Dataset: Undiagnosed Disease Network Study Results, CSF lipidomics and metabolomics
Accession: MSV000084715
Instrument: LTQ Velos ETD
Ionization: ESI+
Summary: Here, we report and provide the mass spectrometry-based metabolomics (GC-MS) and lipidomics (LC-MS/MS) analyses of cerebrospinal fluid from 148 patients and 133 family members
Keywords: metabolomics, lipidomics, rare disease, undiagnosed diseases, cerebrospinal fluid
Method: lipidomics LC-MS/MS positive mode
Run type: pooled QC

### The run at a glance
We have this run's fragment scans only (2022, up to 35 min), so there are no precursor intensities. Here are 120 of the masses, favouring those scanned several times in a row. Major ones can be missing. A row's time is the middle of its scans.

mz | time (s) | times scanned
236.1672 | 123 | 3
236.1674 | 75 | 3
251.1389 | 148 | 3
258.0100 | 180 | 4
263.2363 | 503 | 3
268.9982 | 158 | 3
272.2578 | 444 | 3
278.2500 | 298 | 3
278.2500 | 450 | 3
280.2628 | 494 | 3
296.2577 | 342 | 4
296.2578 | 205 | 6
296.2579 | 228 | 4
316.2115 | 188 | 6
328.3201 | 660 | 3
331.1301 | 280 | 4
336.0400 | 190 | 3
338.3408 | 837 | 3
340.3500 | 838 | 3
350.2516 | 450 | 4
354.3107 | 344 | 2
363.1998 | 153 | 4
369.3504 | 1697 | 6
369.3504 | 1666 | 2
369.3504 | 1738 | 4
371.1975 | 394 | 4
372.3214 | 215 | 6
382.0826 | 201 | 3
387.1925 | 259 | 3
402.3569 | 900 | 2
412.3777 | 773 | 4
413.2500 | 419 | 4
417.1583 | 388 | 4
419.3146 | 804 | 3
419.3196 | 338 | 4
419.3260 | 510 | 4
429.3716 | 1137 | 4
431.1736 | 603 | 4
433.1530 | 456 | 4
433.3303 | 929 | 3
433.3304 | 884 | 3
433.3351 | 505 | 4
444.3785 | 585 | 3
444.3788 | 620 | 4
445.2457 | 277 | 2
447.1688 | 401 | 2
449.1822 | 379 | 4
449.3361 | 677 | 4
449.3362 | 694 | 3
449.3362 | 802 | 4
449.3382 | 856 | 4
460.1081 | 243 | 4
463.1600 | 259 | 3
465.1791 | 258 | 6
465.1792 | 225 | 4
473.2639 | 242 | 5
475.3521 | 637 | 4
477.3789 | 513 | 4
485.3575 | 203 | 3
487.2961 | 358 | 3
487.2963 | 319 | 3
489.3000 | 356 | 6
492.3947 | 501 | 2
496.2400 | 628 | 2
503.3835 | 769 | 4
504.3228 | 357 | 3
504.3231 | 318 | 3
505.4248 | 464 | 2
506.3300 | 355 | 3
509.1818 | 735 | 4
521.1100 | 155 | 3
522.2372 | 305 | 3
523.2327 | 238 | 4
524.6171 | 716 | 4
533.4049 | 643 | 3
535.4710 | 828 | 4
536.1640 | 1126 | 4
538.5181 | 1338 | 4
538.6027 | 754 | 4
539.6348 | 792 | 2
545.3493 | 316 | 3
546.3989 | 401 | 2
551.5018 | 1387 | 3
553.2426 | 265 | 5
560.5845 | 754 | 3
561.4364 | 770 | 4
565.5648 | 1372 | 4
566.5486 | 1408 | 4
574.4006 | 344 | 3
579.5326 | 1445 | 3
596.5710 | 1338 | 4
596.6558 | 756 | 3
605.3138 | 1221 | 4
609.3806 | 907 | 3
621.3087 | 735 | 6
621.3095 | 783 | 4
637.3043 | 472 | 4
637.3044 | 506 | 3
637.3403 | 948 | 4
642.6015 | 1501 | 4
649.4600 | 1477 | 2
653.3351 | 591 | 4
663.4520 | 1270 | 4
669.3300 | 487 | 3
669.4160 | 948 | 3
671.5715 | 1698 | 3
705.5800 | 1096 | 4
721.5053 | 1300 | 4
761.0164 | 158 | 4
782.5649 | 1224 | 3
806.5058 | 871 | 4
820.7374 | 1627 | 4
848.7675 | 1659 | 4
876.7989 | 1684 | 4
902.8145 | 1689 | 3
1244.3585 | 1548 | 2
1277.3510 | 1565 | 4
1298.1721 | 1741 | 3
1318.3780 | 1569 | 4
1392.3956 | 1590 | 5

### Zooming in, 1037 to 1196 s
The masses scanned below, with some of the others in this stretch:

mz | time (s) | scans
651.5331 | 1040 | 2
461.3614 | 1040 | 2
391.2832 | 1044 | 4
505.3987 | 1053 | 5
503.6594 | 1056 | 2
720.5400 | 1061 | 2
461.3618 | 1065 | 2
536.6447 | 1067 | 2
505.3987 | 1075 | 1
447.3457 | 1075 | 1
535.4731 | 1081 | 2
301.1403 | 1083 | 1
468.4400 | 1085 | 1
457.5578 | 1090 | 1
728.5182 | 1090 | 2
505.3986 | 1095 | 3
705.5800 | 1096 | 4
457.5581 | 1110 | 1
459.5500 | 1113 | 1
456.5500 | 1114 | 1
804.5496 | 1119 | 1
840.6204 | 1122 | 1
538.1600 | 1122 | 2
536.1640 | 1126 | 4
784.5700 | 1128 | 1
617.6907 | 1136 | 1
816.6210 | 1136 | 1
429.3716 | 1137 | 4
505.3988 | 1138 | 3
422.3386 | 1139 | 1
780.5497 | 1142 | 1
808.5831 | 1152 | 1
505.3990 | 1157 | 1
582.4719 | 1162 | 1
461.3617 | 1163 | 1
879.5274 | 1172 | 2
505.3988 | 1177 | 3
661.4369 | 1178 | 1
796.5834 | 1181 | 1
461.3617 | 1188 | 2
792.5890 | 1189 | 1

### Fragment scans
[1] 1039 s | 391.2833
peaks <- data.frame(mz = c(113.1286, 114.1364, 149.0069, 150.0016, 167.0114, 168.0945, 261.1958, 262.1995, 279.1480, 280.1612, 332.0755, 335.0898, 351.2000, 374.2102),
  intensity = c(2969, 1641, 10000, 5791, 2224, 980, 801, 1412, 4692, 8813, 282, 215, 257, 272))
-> Ion formula probably C24H39O4+. This scan alone may not settle the call. Some main peaks are unassigned, so the spectrum may be mixed.

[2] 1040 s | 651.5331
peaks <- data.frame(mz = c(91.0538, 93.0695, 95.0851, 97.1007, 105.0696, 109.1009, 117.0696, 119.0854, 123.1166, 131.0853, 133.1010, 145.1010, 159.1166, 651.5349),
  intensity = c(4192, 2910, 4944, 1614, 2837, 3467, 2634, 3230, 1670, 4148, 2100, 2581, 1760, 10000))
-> C43H71O4+; most likely C43H72O5 as [M+H-H2O]+. No structure assigned. (p = 0.95). Class: Glycerolipids.
Peak assignments:
91.0538 C7H7+
93.0695 C7H9+
95.0851 C7H11+
97.1007 C7H13+
105.0696 C8H9+
109.1009 C8H13+
117.0696 C9H9+
119.0854 C9H11+
123.1166 C9H15+
131.0853 C10H11+
133.1010 C10H13+
145.1010 C11H13+
159.1166 C12H15+
651.5349 precursor

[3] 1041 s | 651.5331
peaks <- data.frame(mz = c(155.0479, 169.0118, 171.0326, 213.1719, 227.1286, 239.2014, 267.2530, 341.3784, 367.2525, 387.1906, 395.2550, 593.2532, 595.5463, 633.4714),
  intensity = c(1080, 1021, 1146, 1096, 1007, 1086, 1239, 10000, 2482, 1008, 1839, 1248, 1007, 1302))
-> The ion is C43H71O4+. This scan alone may not settle the call.

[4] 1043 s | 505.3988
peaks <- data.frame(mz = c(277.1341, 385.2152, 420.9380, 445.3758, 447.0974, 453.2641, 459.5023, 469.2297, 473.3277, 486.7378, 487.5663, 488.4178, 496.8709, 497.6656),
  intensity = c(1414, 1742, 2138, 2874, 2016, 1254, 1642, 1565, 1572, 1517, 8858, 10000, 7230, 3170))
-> Ion formula probably C30H53N2O4+. This scan alone may not settle the call. Some main peaks are unassigned, so the spectrum may be mixed.

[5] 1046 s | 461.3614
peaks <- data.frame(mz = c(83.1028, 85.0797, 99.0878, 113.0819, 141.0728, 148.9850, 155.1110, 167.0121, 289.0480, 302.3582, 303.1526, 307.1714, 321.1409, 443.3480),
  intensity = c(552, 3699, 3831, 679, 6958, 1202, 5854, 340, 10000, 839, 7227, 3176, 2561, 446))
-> The ion is C29H49O4+. This scan alone may not settle the call. Some main peaks are unassigned, so the spectrum may be mixed.

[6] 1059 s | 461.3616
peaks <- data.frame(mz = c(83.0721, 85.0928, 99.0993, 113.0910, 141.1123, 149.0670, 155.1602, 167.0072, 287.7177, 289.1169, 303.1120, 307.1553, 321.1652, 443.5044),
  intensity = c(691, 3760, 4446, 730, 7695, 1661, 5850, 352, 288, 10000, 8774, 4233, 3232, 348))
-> The ion is C29H49O4+. This scan alone may not settle the call. Some main peaks are unassigned, so the spectrum may be mixed.

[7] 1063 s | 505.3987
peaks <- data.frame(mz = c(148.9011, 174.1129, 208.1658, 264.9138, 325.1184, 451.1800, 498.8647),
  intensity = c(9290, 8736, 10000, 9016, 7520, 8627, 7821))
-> Ion formula probably C30H53N2O4+. This scan alone may not settle the call.

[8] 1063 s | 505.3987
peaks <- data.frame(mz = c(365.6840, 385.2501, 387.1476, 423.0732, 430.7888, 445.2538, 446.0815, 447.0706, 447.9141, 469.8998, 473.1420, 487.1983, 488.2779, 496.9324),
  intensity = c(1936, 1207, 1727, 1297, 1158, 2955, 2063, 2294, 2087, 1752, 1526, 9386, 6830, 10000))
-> Ion formula probably C30H53N2O4+. This scan alone may not settle the call.

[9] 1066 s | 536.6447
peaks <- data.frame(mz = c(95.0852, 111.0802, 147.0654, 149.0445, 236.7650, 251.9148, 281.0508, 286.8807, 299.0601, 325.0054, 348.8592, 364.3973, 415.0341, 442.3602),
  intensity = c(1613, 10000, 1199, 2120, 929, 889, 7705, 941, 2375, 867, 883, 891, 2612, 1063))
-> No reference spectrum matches. Formula: undetermined. By mass alone: 149.0445 C5H9O5+, 147.0654 C6H11O4+, 111.0802 C7H11O+, 95.0852 C7H11+.

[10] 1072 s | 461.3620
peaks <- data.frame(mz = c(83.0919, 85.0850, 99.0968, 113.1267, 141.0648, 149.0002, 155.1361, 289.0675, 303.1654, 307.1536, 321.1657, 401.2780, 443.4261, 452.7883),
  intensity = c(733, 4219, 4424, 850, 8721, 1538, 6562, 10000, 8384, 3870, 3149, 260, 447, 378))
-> Ion formula probably C29H49O4+. This scan alone may not settle the call. Some main peaks are unassigned, so the spectrum may be mixed.

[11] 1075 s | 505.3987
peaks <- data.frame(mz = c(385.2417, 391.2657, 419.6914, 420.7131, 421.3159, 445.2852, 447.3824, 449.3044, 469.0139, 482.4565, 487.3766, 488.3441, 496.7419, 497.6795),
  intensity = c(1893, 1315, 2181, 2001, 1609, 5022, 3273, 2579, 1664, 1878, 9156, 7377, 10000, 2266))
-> Ion formula probably C30H53N2O4+. This scan alone may not settle the call. Some main peaks are unassigned, so the spectrum may be mixed.

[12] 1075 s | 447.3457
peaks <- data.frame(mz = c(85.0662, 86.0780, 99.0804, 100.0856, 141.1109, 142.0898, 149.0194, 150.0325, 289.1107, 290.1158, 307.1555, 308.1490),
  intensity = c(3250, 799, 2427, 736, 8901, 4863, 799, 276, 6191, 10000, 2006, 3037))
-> Ion formula probably C28H47O4+. This scan alone may not settle the call. Some main peaks are unassigned, so the spectrum may be mixed.

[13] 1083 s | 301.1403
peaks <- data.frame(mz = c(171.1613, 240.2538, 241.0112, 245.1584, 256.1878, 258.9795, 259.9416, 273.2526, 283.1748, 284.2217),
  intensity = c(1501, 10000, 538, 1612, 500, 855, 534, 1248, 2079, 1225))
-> Ion formula probably C16H22NaO4+. This scan alone may not settle the call.

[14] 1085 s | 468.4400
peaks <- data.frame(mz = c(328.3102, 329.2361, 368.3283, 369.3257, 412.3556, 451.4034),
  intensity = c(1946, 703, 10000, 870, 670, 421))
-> Ion formula probably C29H58NO3+. This scan alone may not settle the call. (p = 0.78)

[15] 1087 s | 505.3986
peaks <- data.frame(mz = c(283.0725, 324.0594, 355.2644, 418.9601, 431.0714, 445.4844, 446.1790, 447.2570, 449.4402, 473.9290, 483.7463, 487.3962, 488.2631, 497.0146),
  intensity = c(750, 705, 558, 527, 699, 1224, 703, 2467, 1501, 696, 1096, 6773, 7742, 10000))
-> Ion formula probably C30H53N2O4+. This scan alone may not settle the call. Some main peaks are unassigned, so the spectrum may be mixed.

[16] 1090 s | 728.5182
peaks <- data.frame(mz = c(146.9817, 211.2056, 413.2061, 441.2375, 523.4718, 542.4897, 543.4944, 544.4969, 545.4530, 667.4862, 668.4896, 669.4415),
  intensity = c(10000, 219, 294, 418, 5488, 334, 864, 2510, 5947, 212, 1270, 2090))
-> C38H76NNaO8P+; most likely C38H76NO8P as [M+Na]+. No structure assigned. (p = 0.89). Class: Glycerophospholipids.
Peak assignments:
146.9817 C2H5NaO4P+
441.2375 C21H39NaO6P+
523.4718 C33H63O4+
545.4530 C33H62NaO4+

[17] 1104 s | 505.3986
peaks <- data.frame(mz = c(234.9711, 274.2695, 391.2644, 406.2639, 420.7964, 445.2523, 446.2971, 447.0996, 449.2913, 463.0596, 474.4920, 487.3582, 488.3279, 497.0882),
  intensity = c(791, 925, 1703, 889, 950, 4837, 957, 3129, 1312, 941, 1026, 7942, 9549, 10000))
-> Ion formula probably C30H53N2O4+. This scan alone may not settle the call. Some main peaks are unassigned, so the spectrum may be mixed.

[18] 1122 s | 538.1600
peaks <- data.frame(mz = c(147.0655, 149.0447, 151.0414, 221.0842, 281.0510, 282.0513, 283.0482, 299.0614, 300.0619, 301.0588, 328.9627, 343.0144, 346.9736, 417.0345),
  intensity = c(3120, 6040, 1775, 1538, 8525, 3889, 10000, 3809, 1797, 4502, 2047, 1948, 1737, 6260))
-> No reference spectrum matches. Formula: undetermined. By mass alone: 149.0447 C5H9O5+, 147.0655 C6H11O4+.

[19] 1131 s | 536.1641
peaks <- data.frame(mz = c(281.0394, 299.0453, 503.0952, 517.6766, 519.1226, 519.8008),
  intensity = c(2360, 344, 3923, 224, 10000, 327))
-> Likely siloxane background ion. This scan alone may not settle the call. (p = 0.93)

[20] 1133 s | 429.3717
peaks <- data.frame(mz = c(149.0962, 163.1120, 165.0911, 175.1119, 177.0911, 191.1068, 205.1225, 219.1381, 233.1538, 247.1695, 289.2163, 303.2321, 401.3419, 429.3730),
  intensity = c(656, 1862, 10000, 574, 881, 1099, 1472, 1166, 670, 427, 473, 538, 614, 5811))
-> The ion is C29H49O2+. (p = 0.98). Class: Prenol lipids.
Peak assignments:
149.0962 C10H13O+
163.1120 C11H15O+
165.0911 C10H13O2+
175.1119 C12H15O+
177.0911 C11H13O2+
191.1068 C12H15O2+
205.1225 C13H17O2+
219.1381 C14H19O2+
233.1538 C15H21O2+
247.1695 C16H23O2+
289.2163 C19H29O2+
303.2321 C20H31O2+
401.3419 C27H45O2+
429.3730 precursor

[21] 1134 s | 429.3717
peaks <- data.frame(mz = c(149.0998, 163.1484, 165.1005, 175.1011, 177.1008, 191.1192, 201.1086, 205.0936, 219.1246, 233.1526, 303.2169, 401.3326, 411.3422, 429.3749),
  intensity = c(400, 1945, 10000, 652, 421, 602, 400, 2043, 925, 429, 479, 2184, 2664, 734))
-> The ion is C29H49O2+. This scan alone may not settle the call. Some main peaks are unassigned, so the spectrum may be mixed.

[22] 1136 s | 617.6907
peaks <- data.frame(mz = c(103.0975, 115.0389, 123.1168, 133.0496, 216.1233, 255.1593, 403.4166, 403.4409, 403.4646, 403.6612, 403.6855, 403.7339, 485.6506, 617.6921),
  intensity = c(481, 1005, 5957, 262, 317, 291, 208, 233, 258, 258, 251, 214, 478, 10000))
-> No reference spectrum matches. Formula: undetermined. By mass alone: 123.1168 C9H15+, 115.0389 C5H7O3+, 103.0975 C3H11N4+.

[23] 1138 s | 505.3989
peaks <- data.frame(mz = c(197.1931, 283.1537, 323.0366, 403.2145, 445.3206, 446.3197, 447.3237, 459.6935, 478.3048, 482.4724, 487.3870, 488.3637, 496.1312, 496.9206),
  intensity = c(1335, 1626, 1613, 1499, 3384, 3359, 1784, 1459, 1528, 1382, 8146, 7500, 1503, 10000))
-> Ion formula probably C30H53N2O4+. This scan alone may not settle the call.

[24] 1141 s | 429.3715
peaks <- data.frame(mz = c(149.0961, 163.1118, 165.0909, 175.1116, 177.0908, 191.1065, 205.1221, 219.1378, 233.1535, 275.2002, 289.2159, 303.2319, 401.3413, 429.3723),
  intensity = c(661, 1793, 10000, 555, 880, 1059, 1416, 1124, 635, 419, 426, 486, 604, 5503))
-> The ion is C29H49O2+. (p = 0.98). Class: Prenol lipids.
Peak assignments:
149.0961 C10H13O+
163.1118 C11H15O+
165.0909 C10H13O2+
175.1116 C12H15O+
177.0908 C11H13O2+
191.1065 C12H15O2+
205.1221 C13H17O2+
219.1378 C14H19O2+
233.1535 C15H21O2+
275.2002 C18H27O2+
289.2159 C19H29O2+
303.2319 C20H31O2+
401.3413 C27H45O2+
429.3723 precursor

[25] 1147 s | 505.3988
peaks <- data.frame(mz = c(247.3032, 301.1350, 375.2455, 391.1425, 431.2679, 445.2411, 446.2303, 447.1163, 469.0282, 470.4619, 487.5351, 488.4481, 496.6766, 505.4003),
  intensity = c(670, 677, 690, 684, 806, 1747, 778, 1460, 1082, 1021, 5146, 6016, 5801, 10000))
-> Ion formula probably C30H53N2O4+. This scan alone may not settle the call. Some main peaks are unassigned, so the spectrum may be mixed.

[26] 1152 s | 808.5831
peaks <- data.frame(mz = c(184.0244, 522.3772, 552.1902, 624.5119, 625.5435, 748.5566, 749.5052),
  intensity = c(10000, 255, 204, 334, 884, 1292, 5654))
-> Probably PC 38:5, C46H82NO8P, as [M+H]+. This scan alone may not settle the call. (p = 0.76).
Peak assignments:
184.0244 C7H6NO5+

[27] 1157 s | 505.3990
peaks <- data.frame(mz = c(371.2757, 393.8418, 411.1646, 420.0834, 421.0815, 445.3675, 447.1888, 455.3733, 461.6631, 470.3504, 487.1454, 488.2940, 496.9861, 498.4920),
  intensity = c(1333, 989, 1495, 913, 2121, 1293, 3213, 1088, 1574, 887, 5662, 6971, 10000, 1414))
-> Ion formula probably C30H53N2O4+. This scan alone may not settle the call. Some main peaks are unassigned, so the spectrum may be mixed.

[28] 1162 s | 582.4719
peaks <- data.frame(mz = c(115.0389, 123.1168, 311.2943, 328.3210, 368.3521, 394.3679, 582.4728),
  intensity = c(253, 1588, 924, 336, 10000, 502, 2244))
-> The ion is C34H64NO6+. (p = 0.93).
Peak assignments:
123.1168 C9H15+
311.2943 C20H39O2+
368.3521 C23H46NO2+
394.3679 C25H48NO2+
582.4728 precursor

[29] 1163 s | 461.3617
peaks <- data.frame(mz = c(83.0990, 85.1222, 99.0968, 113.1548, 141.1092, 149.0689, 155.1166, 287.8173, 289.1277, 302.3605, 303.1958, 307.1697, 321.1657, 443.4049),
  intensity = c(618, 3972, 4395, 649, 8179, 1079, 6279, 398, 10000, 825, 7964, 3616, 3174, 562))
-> Ion formula probably C29H49O4+. This scan alone may not settle the call. Some main peaks are unassigned, so the spectrum may be mixed.

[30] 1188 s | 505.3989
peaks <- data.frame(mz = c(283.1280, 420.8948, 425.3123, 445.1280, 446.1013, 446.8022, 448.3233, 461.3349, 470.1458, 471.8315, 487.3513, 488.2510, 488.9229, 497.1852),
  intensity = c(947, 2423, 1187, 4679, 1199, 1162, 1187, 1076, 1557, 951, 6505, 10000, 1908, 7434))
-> Ion formula probably C30H53N2O4+. This scan alone may not settle the call. Some main peaks are unassigned, so the spectrum may be mixed.

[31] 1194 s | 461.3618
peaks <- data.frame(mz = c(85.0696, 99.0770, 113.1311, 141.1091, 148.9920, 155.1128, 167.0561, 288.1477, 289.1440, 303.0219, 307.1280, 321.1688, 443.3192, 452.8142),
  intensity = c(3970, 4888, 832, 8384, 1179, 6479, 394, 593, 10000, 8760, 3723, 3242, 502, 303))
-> The ion is C29H49O4+. This scan alone may not settle the call. Some main peaks are unassigned, so the spectrum may be mixed.

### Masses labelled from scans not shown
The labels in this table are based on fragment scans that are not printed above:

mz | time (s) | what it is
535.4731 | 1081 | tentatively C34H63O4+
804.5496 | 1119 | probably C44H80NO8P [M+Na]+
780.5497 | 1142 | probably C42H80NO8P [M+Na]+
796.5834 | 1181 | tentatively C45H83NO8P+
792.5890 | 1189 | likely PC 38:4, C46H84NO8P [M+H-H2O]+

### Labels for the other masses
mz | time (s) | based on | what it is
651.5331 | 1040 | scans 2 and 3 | probably C43H72O5 [M+H-H2O]+
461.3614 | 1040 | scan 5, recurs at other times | probably C29H49O4+ (the spectrum may be mixed) (perhaps background, or a peak's tail)
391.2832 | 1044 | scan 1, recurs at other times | tentatively C24H39O4+ (the spectrum may be mixed) (perhaps background, or a peak's tail)
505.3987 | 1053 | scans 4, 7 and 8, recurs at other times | tentatively C30H53N2O4+ (the spectrum may be mixed) (perhaps background, or a peak's tail)
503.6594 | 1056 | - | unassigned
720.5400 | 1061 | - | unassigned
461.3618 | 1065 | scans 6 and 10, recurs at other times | probably C29H49O4+ (the spectrum may be mixed) (perhaps background, or a peak's tail)
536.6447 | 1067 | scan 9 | unassigned
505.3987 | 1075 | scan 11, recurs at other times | tentatively C30H53N2O4+ (the spectrum may be mixed) (perhaps background, or a peak's tail)
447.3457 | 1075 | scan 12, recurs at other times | tentatively C28H47O4+ (the spectrum may be mixed) (perhaps background, or a peak's tail)
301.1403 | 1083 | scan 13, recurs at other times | tentatively C16H22NaO4+ (perhaps background, or a peak's tail)
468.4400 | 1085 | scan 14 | tentatively C29H58NO3+
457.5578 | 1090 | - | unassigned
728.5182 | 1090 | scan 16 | probably C38H76NO8P [M+Na]+
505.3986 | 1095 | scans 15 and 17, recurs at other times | tentatively C30H53N2O4+ (the spectrum may be mixed) (perhaps background, or a peak's tail)
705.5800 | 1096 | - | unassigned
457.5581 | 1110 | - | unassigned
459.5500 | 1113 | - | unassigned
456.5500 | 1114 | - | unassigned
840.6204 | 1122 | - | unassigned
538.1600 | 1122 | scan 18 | unassigned
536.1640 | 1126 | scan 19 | probably a siloxane background ion
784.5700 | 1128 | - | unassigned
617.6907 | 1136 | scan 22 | unassigned
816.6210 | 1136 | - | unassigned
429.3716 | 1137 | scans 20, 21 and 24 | C29H49O2+
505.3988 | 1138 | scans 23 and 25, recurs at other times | tentatively C30H53N2O4+ (perhaps background, or a peak's tail)
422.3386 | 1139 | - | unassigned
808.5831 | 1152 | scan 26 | likely PC 38:5, C46H82NO8P [M+H]+
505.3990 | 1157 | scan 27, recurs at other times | tentatively C30H53N2O4+ (the spectrum may be mixed) (perhaps background, or a peak's tail)
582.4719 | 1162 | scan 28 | C34H64NO6+
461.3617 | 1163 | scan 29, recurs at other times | tentatively C29H49O4+ (the spectrum may be mixed) (perhaps background, or a peak's tail)
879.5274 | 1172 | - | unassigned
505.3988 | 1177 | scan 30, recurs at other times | tentatively C30H53N2O4+ (the spectrum may be mixed) (perhaps background, or a peak's tail)
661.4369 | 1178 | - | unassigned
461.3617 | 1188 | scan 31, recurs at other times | probably C29H49O4+ (the spectrum may be mixed) (perhaps background, or a peak's tail)